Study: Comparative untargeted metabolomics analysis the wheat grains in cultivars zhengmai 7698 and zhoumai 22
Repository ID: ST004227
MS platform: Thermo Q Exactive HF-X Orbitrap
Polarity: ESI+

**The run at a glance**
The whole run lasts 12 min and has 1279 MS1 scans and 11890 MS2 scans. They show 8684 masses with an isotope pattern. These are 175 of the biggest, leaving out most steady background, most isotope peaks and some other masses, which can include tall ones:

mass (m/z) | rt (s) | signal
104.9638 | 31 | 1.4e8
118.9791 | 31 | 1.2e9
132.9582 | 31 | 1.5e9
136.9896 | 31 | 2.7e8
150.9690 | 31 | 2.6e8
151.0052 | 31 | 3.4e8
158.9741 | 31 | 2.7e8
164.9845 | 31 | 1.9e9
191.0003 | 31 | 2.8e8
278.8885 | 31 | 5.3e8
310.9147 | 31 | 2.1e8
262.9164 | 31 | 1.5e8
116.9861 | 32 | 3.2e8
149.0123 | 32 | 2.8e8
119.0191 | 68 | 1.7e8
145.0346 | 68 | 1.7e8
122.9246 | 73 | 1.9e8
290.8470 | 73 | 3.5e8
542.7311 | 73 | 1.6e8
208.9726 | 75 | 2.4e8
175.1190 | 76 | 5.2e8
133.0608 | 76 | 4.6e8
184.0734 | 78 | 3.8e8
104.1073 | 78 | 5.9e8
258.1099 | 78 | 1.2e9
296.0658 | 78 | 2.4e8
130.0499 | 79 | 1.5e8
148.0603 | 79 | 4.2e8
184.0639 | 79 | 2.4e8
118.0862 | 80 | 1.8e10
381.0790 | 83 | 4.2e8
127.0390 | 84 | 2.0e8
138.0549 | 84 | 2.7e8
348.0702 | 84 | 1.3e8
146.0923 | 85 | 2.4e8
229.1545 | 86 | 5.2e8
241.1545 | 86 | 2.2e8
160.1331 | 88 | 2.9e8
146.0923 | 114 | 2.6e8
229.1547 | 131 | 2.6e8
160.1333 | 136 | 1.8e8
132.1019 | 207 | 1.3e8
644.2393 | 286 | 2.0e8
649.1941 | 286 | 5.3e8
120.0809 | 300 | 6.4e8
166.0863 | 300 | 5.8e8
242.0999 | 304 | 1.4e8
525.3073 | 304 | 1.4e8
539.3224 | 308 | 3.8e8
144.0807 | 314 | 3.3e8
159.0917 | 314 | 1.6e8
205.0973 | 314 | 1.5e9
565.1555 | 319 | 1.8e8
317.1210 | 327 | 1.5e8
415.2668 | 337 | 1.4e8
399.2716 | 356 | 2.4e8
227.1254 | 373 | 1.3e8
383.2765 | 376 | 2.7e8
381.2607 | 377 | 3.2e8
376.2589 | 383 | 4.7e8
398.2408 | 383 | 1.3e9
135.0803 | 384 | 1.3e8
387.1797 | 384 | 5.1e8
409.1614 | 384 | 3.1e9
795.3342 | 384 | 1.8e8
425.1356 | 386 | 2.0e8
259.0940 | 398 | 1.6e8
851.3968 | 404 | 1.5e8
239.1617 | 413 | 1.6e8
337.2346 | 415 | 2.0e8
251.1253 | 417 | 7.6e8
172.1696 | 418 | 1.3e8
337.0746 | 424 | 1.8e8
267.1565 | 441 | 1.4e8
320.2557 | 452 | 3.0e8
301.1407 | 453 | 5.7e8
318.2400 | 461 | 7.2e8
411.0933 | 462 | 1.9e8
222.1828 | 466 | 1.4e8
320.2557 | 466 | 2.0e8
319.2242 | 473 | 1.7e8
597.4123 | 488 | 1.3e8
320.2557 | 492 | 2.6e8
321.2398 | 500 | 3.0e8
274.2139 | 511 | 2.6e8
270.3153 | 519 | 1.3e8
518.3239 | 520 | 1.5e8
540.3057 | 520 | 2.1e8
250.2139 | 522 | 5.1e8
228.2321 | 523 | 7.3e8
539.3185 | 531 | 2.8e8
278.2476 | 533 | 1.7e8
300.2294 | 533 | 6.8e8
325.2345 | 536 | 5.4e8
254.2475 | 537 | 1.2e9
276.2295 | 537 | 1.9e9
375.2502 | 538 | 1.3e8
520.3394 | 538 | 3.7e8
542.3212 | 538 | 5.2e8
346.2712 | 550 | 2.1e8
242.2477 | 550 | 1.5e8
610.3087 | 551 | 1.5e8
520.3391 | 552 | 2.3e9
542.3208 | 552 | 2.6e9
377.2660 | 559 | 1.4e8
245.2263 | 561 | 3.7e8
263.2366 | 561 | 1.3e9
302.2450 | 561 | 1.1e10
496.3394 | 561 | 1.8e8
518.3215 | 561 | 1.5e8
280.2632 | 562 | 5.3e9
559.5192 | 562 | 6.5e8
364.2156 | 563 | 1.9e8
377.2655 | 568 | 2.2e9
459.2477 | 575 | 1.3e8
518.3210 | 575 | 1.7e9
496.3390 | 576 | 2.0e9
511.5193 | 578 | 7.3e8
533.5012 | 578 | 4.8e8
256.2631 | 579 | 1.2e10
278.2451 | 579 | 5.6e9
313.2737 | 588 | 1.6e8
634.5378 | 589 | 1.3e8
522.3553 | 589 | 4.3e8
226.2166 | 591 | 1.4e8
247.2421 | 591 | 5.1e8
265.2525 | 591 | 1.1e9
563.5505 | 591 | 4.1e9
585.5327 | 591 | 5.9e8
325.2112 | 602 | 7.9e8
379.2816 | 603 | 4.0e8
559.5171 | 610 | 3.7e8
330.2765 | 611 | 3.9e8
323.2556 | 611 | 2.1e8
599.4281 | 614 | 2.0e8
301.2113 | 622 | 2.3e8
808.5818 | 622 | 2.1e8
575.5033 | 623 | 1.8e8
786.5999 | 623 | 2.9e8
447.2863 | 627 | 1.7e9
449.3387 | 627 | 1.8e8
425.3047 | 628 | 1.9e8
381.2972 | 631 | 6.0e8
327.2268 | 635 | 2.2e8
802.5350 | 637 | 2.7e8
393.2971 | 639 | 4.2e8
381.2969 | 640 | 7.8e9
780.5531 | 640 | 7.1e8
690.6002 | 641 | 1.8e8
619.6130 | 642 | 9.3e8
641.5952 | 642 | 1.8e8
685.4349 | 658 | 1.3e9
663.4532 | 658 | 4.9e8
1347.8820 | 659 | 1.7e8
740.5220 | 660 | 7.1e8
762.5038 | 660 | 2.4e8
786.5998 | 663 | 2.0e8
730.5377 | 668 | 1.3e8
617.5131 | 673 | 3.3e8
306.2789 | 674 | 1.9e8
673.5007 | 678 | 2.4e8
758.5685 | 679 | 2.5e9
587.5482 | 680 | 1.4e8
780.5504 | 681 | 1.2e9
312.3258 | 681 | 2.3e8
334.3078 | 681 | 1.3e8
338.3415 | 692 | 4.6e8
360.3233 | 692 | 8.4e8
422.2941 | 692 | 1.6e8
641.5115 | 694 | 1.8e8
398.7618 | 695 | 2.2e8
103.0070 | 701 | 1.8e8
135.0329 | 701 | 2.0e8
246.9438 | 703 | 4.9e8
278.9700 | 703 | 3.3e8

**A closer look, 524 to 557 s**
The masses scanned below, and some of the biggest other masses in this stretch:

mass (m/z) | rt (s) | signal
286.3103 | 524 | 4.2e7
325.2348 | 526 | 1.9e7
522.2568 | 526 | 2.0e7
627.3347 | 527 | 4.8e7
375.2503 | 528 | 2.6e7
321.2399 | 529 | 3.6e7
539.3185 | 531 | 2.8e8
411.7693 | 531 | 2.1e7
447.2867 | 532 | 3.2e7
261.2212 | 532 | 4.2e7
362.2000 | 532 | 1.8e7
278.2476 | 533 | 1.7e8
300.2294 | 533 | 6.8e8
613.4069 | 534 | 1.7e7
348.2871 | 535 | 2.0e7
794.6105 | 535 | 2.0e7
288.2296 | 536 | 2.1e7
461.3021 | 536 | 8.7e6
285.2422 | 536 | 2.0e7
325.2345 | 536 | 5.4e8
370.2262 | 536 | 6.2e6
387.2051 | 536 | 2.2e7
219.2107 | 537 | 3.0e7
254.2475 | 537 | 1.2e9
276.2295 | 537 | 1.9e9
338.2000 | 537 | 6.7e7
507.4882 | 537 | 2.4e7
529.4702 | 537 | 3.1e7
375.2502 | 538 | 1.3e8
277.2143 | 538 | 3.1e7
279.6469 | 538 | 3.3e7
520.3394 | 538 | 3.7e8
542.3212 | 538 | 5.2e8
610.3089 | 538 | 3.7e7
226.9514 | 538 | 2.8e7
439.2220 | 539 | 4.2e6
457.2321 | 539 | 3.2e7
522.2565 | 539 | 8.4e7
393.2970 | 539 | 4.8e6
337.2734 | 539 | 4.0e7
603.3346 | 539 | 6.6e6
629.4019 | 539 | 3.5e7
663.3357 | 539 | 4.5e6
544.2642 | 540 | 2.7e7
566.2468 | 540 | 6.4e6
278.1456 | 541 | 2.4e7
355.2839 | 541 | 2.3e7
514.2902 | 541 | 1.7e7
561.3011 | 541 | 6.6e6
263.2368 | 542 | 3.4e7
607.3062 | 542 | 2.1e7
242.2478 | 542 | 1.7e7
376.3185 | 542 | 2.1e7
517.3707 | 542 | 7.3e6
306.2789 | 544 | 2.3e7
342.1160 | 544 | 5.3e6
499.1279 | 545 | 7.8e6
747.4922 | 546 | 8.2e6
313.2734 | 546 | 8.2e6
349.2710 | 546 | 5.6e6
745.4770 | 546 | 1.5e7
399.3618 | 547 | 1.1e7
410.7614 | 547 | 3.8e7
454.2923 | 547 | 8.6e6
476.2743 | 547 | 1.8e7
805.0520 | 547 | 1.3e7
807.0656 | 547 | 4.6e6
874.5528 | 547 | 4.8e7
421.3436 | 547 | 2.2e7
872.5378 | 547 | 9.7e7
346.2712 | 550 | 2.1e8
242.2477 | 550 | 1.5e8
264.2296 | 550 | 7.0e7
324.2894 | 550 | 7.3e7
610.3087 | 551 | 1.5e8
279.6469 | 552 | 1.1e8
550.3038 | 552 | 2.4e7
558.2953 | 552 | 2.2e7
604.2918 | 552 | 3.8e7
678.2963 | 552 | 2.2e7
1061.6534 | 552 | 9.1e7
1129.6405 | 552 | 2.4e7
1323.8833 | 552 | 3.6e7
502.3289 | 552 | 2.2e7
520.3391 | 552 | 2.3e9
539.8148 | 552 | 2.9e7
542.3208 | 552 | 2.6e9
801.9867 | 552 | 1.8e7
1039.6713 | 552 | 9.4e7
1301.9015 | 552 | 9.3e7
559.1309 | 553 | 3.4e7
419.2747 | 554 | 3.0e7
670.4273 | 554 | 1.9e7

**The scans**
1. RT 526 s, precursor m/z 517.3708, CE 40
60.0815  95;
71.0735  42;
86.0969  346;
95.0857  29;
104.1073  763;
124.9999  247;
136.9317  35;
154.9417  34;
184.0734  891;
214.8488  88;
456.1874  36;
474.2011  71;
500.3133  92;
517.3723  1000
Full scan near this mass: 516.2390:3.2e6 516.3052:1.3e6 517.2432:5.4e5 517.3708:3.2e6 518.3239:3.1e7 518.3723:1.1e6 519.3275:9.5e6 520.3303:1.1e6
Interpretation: Small ions: 104.1073 C5H14NO+, 86.0969 C5H12N+, 60.0815 C3H10N+. Formula: undetermined. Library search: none.

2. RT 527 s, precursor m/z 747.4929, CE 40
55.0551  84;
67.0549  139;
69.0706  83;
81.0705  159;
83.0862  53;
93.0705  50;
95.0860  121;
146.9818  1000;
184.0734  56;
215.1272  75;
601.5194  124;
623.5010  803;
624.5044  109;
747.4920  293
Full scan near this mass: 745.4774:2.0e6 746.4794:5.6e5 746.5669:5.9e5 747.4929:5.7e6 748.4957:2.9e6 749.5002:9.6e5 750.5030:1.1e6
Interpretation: Small ions: 95.0860 C7H11+, 93.0705 C7H9+, 83.0862 C6H11+, 81.0705 C6H9+, 69.0706 C5H9+, 67.0549 C5H7+, 55.0551 C4H7+. Tentative formulas, best first: C41H73NaO8P+, score 0.48. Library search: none.

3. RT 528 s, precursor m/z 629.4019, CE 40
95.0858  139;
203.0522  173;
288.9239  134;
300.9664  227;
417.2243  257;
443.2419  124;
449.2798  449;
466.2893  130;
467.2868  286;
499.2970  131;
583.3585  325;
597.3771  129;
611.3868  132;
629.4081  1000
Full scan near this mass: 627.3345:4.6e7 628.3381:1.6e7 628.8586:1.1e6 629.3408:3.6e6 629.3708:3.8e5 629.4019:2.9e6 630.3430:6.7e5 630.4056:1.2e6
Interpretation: Small ions: 95.0858 C7H11+. Formula: undetermined. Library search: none. The spectrum may be mixed.

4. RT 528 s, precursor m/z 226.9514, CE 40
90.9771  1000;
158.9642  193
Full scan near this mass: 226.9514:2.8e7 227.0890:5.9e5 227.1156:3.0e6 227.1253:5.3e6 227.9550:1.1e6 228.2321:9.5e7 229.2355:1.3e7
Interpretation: Likely salt cluster ion.

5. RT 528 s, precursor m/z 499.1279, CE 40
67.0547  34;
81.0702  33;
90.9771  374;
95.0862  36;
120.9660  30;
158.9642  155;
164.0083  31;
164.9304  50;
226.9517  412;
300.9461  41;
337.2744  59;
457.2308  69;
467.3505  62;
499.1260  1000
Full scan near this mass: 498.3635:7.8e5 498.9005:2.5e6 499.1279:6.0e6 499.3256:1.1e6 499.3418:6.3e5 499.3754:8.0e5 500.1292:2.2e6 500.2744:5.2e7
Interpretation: Small ions: 95.0862 C7H11+, 81.0702 C6H9+, 67.0547 C5H7+. Formula: undetermined. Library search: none.

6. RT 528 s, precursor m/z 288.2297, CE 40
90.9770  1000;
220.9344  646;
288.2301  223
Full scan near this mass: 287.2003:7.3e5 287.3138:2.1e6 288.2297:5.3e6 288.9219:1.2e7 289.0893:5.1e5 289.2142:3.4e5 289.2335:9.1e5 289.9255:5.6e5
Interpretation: Ion formula C17H31NNaO+; adduct and structure open. This ion alone may not settle the call. Much of the strong signal is not assigned to this ion. The spectrum may be mixed.

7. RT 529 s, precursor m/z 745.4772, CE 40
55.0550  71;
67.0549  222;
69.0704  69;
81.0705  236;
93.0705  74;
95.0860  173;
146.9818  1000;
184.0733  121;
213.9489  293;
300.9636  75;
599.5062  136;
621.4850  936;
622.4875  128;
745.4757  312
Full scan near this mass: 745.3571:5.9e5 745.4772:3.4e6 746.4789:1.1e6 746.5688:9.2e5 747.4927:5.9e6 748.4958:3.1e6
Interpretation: Small ions: 95.0860 C7H11+, 93.0705 C7H9+, 81.0705 C6H9+, 69.0704 C5H9+, 67.0549 C5H7+, 55.0550 C4H7+. Formula: undetermined. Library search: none.

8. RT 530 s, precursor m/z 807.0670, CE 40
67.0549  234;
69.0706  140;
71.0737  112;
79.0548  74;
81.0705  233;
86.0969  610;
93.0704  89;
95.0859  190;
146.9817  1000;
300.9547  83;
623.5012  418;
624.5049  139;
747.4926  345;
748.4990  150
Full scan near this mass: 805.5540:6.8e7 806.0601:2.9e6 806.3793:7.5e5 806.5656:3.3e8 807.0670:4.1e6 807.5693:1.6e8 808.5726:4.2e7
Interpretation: Small ions: 95.0859 C7H11+, 93.0704 C7H9+, 86.0969 C5H12N+, 81.0705 C6H9+, 79.0548 C6H7+, 69.0706 C5H9+, 67.0549 C5H7+. Formula: undetermined. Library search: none. The spectrum may be mixed.

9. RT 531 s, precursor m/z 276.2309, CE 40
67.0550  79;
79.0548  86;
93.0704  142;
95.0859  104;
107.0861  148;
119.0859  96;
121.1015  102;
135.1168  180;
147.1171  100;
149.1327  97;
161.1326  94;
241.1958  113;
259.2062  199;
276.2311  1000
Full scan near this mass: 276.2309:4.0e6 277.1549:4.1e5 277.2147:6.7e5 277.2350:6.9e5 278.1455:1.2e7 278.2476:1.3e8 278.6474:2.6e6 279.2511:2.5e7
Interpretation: Precursor loses NH3 to 259.2062. Tentative formulas, best first: C18H30NO+, score 0.69. The first would be C18H29NO as [M+H]+. If C18H30NO+: assigned product ions: 259.2062 C18H27O+, 241.1958 C18H25+, 161.1326 C12H17+, 149.1327 C11H17+, 147.1171 C11H15+, 135.1168 C10H15+, 121.1015 C9H13+, 119.0859 C9H11+, 107.0861 C8H11+, 95.0859 C7H11+, 93.0704 C7H9+, 79.0548 C6H7+, 67.0550 C5H7+. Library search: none.

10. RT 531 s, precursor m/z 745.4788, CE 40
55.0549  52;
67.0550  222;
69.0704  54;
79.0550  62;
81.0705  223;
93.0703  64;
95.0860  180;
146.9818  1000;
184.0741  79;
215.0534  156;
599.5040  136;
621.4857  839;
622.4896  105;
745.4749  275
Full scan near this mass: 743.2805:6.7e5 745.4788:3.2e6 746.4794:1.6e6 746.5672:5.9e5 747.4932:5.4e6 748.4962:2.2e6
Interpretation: Small ions: 95.0860 C7H11+, 93.0703 C7H9+, 81.0705 C6H9+, 79.0550 C6H7+, 69.0704 C5H9+, 67.0550 C5H7+, 55.0549 C4H7+. Tentative formulas, best first: C41H71NaO8P+, score 0.10. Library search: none.

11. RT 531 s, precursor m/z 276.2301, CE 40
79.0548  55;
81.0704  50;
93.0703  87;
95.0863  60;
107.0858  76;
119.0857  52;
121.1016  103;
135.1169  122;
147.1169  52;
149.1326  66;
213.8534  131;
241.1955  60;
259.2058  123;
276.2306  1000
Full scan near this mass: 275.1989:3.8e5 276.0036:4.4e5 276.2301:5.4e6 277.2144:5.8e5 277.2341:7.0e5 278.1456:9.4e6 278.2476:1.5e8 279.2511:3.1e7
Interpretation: Ion formula C16H31NNaO+; adduct and structure open. This ion alone may not settle the call.
Annotated peaks: 79.0548 C6H7+ | 81.0704 C6H9+ | 93.0703 C7H9+ | 95.0863 C7H11+ | 107.0858 C8H11+ | 119.0857 C9H11+ | 121.1016 C9H13+ | 135.1169 C10H15+ | 147.1169 C11H15+ | 149.1326 C11H17+ | 276.2306 C16H31NNaO+ (precursor)

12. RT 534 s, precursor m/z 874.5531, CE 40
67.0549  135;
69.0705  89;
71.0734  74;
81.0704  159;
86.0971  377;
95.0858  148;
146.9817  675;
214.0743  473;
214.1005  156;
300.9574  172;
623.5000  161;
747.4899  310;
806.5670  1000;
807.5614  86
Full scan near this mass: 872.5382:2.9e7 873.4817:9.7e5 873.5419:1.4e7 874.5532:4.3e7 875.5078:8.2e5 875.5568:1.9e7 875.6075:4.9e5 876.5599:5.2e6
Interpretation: Small ions: 95.0858 C7H11+, 86.0971 C5H12N+, 81.0704 C6H9+, 69.0705 C5H9+, 67.0549 C5H7+. Formula: undetermined. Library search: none.

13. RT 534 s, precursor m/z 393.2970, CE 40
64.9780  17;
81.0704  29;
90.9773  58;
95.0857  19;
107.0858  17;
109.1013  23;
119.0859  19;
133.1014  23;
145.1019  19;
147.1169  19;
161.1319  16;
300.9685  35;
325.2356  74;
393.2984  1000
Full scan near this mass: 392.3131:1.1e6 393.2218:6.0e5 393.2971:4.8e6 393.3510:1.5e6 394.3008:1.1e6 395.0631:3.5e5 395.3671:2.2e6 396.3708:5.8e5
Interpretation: Precursor loses C5H8 to 325.2356. Small ions: 147.1169 C11H15+, 145.1019 C11H13+, 133.1014 C10H13+, 119.0859 C9H11+, 109.1013 C8H13+, 107.0858 C8H11+, 95.0857 C7H11+, 81.0704 C6H9+. Formula: undetermined. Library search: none.

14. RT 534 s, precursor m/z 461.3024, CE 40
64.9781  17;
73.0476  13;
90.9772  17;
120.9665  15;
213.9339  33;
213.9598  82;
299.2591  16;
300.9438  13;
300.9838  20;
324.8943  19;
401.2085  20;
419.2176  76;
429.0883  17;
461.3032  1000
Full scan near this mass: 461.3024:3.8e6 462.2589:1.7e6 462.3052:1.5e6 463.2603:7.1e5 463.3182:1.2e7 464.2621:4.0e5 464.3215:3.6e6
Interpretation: Formula: undetermined. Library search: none.

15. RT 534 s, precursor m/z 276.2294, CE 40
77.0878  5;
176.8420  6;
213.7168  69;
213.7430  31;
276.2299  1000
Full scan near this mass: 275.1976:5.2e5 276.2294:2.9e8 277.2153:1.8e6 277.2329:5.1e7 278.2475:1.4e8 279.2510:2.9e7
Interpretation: Ion formula C16H31NNaO+; adduct and structure open. This ion alone may not settle the call.

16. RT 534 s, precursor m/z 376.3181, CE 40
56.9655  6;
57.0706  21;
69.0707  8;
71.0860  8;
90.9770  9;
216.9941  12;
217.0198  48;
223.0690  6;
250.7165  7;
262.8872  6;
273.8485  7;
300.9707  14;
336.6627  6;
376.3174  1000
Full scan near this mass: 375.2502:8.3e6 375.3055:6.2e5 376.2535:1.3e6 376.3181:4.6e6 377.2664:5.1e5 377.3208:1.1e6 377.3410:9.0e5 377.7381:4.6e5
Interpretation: Small ions: 71.0860 C5H11+, 69.0707 C5H9+, 57.0706 C4H9+. Formula: undetermined. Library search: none.

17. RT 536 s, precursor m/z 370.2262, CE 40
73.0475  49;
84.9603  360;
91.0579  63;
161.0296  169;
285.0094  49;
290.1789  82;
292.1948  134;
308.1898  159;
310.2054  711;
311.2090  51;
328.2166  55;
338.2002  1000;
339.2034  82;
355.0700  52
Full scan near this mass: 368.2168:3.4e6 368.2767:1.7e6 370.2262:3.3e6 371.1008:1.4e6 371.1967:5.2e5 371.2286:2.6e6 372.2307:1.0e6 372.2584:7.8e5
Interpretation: Precursor loses CH4O to 338.2002, C2H4O2 to 310.2054. Formula: undetermined. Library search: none.

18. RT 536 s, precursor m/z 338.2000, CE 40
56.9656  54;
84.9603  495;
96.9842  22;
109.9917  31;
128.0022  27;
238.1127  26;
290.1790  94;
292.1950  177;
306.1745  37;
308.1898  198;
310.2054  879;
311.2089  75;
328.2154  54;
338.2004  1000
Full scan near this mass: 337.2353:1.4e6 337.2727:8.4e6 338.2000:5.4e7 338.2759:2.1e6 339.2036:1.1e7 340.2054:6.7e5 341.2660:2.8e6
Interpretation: Precursor loses CO to 310.2054, CH2O to 308.1898, CH2O2 to 292.1950. Formula: undetermined. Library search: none.

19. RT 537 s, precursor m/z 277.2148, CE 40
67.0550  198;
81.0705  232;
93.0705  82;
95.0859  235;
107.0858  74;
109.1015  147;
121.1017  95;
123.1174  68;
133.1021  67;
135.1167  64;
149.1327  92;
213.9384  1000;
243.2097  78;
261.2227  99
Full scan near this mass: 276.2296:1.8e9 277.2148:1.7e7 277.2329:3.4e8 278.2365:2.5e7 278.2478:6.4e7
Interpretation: Ion formula C18H29O2+; adduct and structure open. This scan alone may not settle the call. The spectrum may be mixed.

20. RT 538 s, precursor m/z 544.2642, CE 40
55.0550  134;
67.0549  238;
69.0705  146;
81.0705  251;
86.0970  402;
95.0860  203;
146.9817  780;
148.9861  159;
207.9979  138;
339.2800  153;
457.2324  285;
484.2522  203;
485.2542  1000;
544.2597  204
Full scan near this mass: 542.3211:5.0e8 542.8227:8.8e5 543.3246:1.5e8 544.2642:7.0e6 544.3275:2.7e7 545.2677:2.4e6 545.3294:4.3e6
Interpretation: A weak lead: LPS 18:2, C24H44NO9P, [M+Na]+. The spectrum may be mixed.
Annotated peaks: 55.0550 C4H7+ | 67.0549 C5H7+ | 69.0705 C5H9+ | 81.0705 C6H9+ | 86.0970 C5H12N+ | 95.0860 C7H11+ | 146.9817 C2H5NaO4P+ | 207.9979 C3H8NNaO6P+ | 457.2324 C21H39NaO7P+ loss of C3H5NO2 | 544.2597 C24H44NNaO9P+ (precursor)

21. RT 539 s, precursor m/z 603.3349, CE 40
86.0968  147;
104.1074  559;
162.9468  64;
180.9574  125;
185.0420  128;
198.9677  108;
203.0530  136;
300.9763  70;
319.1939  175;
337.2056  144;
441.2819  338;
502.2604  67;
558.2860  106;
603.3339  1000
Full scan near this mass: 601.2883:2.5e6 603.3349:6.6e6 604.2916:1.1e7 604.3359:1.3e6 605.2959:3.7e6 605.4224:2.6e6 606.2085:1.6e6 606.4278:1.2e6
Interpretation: Precursor loses C6H10O5 to 441.2819. Small ions: 104.1074 C5H14NO+, 86.0968 C5H12N+. Formula: undetermined. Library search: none.

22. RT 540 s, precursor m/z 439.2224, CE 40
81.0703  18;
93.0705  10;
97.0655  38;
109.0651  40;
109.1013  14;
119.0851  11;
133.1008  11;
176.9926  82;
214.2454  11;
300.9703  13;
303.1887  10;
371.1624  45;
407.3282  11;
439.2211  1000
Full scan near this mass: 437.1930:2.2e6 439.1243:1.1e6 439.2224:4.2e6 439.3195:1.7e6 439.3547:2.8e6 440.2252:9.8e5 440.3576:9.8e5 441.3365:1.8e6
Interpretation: Best ion formula, uncertain: C21H37NaO6P+. This ion alone may not settle the call. The spectrum may be mixed.
Annotated peaks: 81.0703 C6H9+ | 93.0705 C7H9+ | 97.0655 C6H9O+ | 109.0651 C7H9O+ | 109.1013 C8H13+ | 119.0851 C9H11+ | 133.1008 C10H13+ | 176.9926 C3H7NaO5P+ | 439.2211 C21H37NaO6P+ (precursor)

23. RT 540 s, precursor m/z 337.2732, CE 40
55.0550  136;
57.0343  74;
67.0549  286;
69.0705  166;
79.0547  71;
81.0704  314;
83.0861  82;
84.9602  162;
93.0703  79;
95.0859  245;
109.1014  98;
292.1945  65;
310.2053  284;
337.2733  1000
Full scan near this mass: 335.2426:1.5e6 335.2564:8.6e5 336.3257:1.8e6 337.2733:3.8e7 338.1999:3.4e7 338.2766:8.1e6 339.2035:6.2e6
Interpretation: A weak lead: MG 18:2, C21H38O4, [M+H-H2O]+.
Annotated peaks: 55.0550 C4H7+ | 57.0343 C3H5O+ | 67.0549 C5H7+ | 69.0705 C5H9+ | 79.0547 C6H7+ | 81.0704 C6H9+ | 83.0861 C6H11+ | 93.0703 C7H9+ | 95.0859 C7H11+ | 109.1014 C8H13+ | 337.2733 C21H37O3+ (precursor)

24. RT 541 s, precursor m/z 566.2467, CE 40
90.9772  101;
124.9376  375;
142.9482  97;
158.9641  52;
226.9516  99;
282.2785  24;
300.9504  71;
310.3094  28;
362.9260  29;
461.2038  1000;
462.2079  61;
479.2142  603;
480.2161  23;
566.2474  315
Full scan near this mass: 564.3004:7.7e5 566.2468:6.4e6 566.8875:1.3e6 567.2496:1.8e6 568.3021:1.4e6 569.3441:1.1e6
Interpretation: Appears at about the same time as scan 20, and the two masses fit one molecule, C24H44NO9P, as [M+Na]+ there and [M+2Na-H]+ here. Without that clue: Best ion formula, uncertain: C28H35F3N3O6+. The call may need more than this one scan.
Annotated peaks: 479.2142 C28H29F2N2O3+ | 566.2474 C28H35F3N3O6+ (precursor)

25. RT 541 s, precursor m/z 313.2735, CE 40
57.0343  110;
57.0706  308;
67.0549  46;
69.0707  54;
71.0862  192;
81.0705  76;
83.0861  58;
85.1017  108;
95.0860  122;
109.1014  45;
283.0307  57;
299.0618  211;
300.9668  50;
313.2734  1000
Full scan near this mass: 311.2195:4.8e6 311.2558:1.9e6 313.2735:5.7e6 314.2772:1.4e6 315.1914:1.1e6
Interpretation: Likely the lipid MG 16:0 (C19H38O4, [M+H-H2O]+).
Annotated peaks: 57.0343 C3H5O+ | 57.0706 C4H9+ | 67.0549 C5H7+ | 69.0707 C5H9+ | 71.0862 C5H11+ | 81.0705 C6H9+ | 83.0861 C6H11+ | 85.1017 C6H13+ | 95.0860 C7H11+ | 109.1014 C8H13+ | 313.2734 C19H37O3+ (precursor)

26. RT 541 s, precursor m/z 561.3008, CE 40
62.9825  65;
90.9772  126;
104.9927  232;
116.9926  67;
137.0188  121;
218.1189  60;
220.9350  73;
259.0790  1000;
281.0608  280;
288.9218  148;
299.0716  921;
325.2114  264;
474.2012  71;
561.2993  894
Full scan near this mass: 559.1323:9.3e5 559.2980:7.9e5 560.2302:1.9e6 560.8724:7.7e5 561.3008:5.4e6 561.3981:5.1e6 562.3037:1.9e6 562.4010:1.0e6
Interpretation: Formula: undetermined. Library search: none. The spectrum may be mixed.

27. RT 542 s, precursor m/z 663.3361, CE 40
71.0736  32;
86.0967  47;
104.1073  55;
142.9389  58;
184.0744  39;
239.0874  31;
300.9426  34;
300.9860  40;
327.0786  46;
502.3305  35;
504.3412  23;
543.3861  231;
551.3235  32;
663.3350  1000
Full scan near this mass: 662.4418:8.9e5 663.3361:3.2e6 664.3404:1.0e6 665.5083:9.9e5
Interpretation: Small ions: 104.1073 C5H14NO+, 86.0967 C5H12N+. Formula: undetermined. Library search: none.

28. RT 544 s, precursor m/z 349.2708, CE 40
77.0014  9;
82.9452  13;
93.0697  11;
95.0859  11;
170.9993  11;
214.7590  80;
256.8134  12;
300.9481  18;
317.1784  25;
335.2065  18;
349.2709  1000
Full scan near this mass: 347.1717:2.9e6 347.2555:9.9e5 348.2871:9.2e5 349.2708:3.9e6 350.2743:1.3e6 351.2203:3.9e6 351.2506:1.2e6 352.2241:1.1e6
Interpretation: Small ions: 95.0859 C7H11+, 93.0697 C7H9+. Formula: undetermined. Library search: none.

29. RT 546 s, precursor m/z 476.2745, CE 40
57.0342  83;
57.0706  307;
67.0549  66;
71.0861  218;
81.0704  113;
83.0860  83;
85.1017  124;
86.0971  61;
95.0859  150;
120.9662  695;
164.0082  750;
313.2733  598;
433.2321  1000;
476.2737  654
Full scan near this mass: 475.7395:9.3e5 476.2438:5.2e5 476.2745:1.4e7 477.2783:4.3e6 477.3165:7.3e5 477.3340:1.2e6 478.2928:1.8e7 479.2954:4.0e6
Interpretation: Ion C21H44NNaO7P+, likely [M+Na]+ of C21H44NO7P; structure open.
Annotated peaks: 57.0342 C3H5O+ | 57.0706 C4H9+ | 67.0549 C5H7+ | 71.0861 C5H11+ | 81.0704 C6H9+ | 83.0860 C6H11+ | 85.1017 C6H13+ | 86.0971 C5H12N+ | 95.0859 C7H11+ | 164.0082 C2H8NNaO4P+ | 313.2733 C19H37O3+ | 433.2321 C19H39NaO7P+ loss of C2H5N | 476.2737 C21H44NNaO7P+ (precursor)

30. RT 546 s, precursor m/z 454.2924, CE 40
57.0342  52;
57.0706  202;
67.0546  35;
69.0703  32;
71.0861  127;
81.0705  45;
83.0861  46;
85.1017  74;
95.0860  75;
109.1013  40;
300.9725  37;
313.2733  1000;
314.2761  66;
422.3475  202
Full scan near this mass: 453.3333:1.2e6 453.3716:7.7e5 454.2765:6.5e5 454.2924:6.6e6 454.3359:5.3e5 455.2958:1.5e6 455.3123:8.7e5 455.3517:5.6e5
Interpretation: Comes out with scan 29, and together they fit one molecule, C21H44NO7P, as [M+Na]+ there and [M+H]+ here. LPE 16:0, C21H44NO7P, [M+H]+; lysophosphatidylethanolamine by its class-specific fragments.
Annotated peaks: 57.0342 C3H5O+ | 57.0706 C4H9+ | 71.0861 C5H11+ | 81.0705 C6H9+ | 83.0861 C6H11+ | 85.1017 C6H13+ | 95.0860 C7H11+ | 313.2733 C19H37O3+

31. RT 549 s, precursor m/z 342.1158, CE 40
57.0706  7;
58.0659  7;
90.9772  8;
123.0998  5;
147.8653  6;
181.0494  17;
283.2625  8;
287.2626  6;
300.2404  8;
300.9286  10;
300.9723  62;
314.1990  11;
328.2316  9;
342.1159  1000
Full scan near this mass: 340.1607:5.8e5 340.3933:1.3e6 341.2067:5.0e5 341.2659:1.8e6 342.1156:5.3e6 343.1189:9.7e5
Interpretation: Small ions: 58.0659 C3H8N+, 57.0706 C4H9+. Formula: undetermined. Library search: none.

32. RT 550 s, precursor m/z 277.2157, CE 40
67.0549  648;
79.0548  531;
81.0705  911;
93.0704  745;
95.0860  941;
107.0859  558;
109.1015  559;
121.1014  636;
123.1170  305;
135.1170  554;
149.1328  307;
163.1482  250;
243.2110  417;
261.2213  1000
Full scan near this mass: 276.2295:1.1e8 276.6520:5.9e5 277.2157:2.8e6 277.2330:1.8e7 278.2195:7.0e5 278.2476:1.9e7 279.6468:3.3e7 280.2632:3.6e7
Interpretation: Best ion formula, uncertain: C18H29O2+. The spectrum may be mixed.
Annotated peaks: 67.0549 C5H7+ | 79.0548 C6H7+ | 81.0705 C6H9+ | 93.0704 C7H9+ | 95.0860 C7H11+ | 107.0859 C8H11+ | 109.1015 C8H13+ | 121.1014 C9H13+ | 123.1170 C9H15+ | 135.1170 C10H15+ | 149.1328 C11H17+ | 163.1482 C12H19+

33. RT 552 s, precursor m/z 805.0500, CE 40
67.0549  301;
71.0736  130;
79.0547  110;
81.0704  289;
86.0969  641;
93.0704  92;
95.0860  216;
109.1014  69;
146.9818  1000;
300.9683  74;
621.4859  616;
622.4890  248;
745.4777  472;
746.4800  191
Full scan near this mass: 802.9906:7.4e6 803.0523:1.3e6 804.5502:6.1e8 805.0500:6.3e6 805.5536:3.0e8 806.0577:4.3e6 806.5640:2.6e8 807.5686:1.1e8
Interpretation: Small ions: 109.1014 C8H13+, 95.0860 C7H11+, 93.0704 C7H9+, 86.0969 C5H12N+, 81.0704 C6H9+, 79.0547 C6H7+, 67.0549 C5H7+. Formula: undetermined. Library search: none. The spectrum may be mixed.

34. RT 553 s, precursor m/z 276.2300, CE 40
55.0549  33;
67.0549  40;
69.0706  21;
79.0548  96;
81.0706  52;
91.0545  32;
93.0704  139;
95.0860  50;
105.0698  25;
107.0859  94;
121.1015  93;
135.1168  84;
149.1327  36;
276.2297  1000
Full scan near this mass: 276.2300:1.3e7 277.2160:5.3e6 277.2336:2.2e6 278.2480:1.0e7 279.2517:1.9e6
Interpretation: A weak lead: FA 16:1 amide, C16H31NO, [M+Na]+. This ion alone may not settle the call.
Annotated peaks: 55.0549 C4H7+ | 67.0549 C5H7+ | 69.0706 C5H9+ | 79.0548 C6H7+ | 81.0706 C6H9+ | 91.0545 C7H7+ | 93.0704 C7H9+ | 95.0860 C7H11+ | 105.0698 C8H9+ | 107.0859 C8H11+ | 121.1015 C9H13+ | 135.1168 C10H15+ | 149.1327 C11H17+ | 276.2297 C16H31NNaO+ (precursor)

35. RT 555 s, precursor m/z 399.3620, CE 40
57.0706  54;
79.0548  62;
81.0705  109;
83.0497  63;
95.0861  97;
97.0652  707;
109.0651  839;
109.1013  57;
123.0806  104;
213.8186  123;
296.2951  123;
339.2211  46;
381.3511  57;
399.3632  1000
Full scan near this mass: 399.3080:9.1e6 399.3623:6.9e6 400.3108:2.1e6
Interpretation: [M+H]+ of C28H46O; best candidate, uncertain: campest-4-en-3-one, CC(C)C(C)CCC(C)C1CCC2C3CCC4=CC(=O)CCC4(C)C3CCC12C. The spectrum may be mixed.
Annotated peaks: 57.0706 C4H9+ | 79.0548 C6H7+ | 81.0705 C6H9+ | 83.0497 C5H7O+ | 95.0861 C7H11+ | 97.0652 C6H9O+ | 109.0651 C7H9O+ | 109.1013 C8H13+ | 123.0806 C8H11O+ | 381.3511 C28H45+ loss of H2O | 399.3632 C28H47O+ (precursor)
Ranked candidates for C28H46O [M+H]+: campest-4-en-3-one, CC(C)C(C)CCC(C)C1CCC2C3CCC4=CC(=O)CCC4(C)C3CCC12C 67% | CCC(C)CCCC(C)C1CCC2C3CCC4=CC(=O)CCC4(C)C3CCC12C 3% | not listed 30%

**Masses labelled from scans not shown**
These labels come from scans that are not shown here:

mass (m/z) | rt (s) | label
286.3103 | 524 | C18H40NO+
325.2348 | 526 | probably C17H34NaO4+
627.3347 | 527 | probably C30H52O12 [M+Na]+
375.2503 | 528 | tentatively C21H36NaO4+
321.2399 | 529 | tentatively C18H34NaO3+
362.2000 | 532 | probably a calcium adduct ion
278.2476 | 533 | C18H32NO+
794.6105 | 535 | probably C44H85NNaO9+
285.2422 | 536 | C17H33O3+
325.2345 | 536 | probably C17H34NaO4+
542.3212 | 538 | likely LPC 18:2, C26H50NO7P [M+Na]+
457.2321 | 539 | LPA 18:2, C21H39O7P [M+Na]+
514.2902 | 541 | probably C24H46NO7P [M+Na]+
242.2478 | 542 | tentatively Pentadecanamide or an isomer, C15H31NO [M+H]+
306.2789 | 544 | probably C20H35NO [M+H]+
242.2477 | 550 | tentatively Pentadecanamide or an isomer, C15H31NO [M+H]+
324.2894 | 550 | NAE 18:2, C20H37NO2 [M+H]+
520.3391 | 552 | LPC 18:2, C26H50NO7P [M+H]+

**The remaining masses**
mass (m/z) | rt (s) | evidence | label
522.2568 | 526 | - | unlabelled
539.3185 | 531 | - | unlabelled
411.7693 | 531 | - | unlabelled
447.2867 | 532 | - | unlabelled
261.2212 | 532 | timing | probably [M+H-NH3]+ of the molecule that gives 278.2476 (C18H31NO)
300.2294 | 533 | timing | probably [M+Na]+ of the molecule that gives 278.2476 (C18H31NO)
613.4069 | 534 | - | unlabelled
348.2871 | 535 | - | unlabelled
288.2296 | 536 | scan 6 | probably C17H31NNaO+ (the spectrum may be mixed)
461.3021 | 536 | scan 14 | unlabelled
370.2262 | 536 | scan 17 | unlabelled
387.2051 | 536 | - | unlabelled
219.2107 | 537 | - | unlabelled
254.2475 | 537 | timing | probably [M+H]+ of the molecule that gives 276.2295 (tentatively FA 16:1 amide), usually a lab contaminant
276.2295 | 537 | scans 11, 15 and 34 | tentatively FA 16:1 amide, C16H31NO [M+Na]+, usually a lab contaminant
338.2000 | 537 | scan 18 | unlabelled
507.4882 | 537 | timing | probably [2M+H]+ of the molecule that gives 276.2295 (tentatively FA 16:1 amide), usually a lab contaminant
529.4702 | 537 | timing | probably [2M+Na]+ of the molecule that gives 276.2295 (tentatively FA 16:1 amide), usually a lab contaminant
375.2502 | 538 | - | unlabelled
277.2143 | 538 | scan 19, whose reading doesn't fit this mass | unlabelled
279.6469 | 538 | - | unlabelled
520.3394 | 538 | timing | probably [M+H]+ of the molecule that gives 542.3212 (likely LPC 18:2)
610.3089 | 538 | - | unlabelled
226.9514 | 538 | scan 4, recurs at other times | probably a salt cluster ion (perhaps background, or a peak's tail)
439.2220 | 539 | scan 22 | tentatively C21H37NaO6P+ (the spectrum may be mixed)
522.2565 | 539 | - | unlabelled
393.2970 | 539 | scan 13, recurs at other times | unlabelled (perhaps background, or a peak's tail)
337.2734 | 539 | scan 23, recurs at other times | tentatively MG 18:2, C21H38O4 [M+H-H2O]+ (perhaps background, or a peak's tail)
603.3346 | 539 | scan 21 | unlabelled
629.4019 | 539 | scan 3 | unlabelled
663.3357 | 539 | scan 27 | unlabelled
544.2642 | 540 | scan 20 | tentatively LPS 18:2, C24H44NO9P [M+Na]+ (the spectrum may be mixed)
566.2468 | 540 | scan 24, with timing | tentatively C28H35F3N3O6+, though it may just be [M+2Na-H]+ of the molecule that gives 544.2642 (tentatively LPS 18:2)
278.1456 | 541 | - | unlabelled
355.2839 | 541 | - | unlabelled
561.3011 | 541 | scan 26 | unlabelled
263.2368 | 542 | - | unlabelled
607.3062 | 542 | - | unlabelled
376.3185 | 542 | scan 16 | unlabelled
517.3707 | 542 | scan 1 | unlabelled
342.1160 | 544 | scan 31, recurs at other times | unlabelled (perhaps background, or a peak's tail)
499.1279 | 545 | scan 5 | unlabelled
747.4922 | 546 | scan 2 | unlabelled
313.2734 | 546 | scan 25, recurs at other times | likely MG 16:0, C19H38O4 [M+H-H2O]+ (perhaps background, or a peak's tail)
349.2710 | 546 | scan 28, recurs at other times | unlabelled (perhaps background, or a peak's tail)
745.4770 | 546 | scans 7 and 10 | unlabelled
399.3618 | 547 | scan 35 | tentatively campest-4-en-3-one, C28H46O [M+H]+ (the spectrum may be mixed)
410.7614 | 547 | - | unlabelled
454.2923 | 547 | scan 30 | LPE 16:0, C21H44NO7P [M+H]+
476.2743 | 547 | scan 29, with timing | probably [M+Na]+ of the molecule that gives 454.2923 (LPE 16:0)
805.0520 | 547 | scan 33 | unlabelled
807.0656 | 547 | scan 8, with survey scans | probably an isotope peak of 806.0591
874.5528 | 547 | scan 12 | unlabelled
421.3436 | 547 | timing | probably [M+Na]+ of the molecule that gives 399.3618 (tentatively campest-4-en-3-one)
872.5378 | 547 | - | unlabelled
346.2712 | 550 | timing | probably [M+Na]+ of the molecule that gives 324.2894 (NAE 18:2)
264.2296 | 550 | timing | probably [M+Na]+ of the molecule that gives 242.2477 (tentatively Pentadecanamide or an isomer)
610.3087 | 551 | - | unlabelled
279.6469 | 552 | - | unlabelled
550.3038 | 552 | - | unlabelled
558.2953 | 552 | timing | probably [M+K]+ of the molecule that gives 520.3391 (LPC 18:2)
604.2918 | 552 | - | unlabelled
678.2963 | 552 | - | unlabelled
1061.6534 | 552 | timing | probably [2M+Na]+ of the molecule that gives 520.3391 (LPC 18:2)
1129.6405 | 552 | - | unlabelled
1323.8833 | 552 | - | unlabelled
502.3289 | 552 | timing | probably [M+H-H2O]+ of the molecule that gives 520.3391 (LPC 18:2)
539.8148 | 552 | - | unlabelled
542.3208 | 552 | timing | probably [M+Na]+ of the molecule that gives 520.3391 (LPC 18:2)
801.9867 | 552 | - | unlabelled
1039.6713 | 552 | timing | probably [2M+H]+ of the molecule that gives 520.3391 (LPC 18:2)
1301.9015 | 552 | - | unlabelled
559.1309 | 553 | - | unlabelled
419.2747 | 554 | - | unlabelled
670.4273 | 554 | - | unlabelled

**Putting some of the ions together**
- At 533 s, 3 masses probably come from one molecule, C18H31NO: 278.2476 [M+H]+, 300.2294 [M+Na]+ and 261.2212 [M+H-NH3]+.
- At 537 s, 4 masses probably come from one molecule, tentatively FA 16:1 amide (C16H31NO), usually a lab contaminant: 276.2295 [M+Na]+, 254.2475 [M+H]+, 507.4882 [2M+H]+ and 529.4702 [2M+Na]+.
- At 538 s, 2 masses probably come from one molecule, likely LPC 18:2 (C26H50NO7P): 542.3212 [M+Na]+ and 520.3394 [M+H]+.
- At 547 s, 2 masses probably come from one molecule, LPE 16:0 (C21H44NO7P): 454.2923 [M+H]+ and 476.2743 [M+Na]+.
- At 547 s, 2 masses probably come from one molecule, tentatively campest-4-en-3-one (C28H46O): 399.3618 [M+H]+ and 421.3436 [M+Na]+.
- At 550 s, 2 masses probably come from one molecule, NAE 18:2 (C20H37NO2): 324.2894 [M+H]+ and 346.2712 [M+Na]+.
- At 550 s, 2 masses probably come from one molecule, tentatively Pentadecanamide or an isomer (C15H31NO): 242.2477 [M+H]+ and 264.2296 [M+Na]+.
- At 552 s, 6 masses probably come from one molecule, LPC 18:2 (C26H50NO7P): 520.3391 [M+H]+, 542.3208 [M+Na]+, 558.2953 [M+K]+, 502.3289 [M+H-H2O]+, 1039.6713 [2M+H]+ and 1061.6534 [2M+Na]+.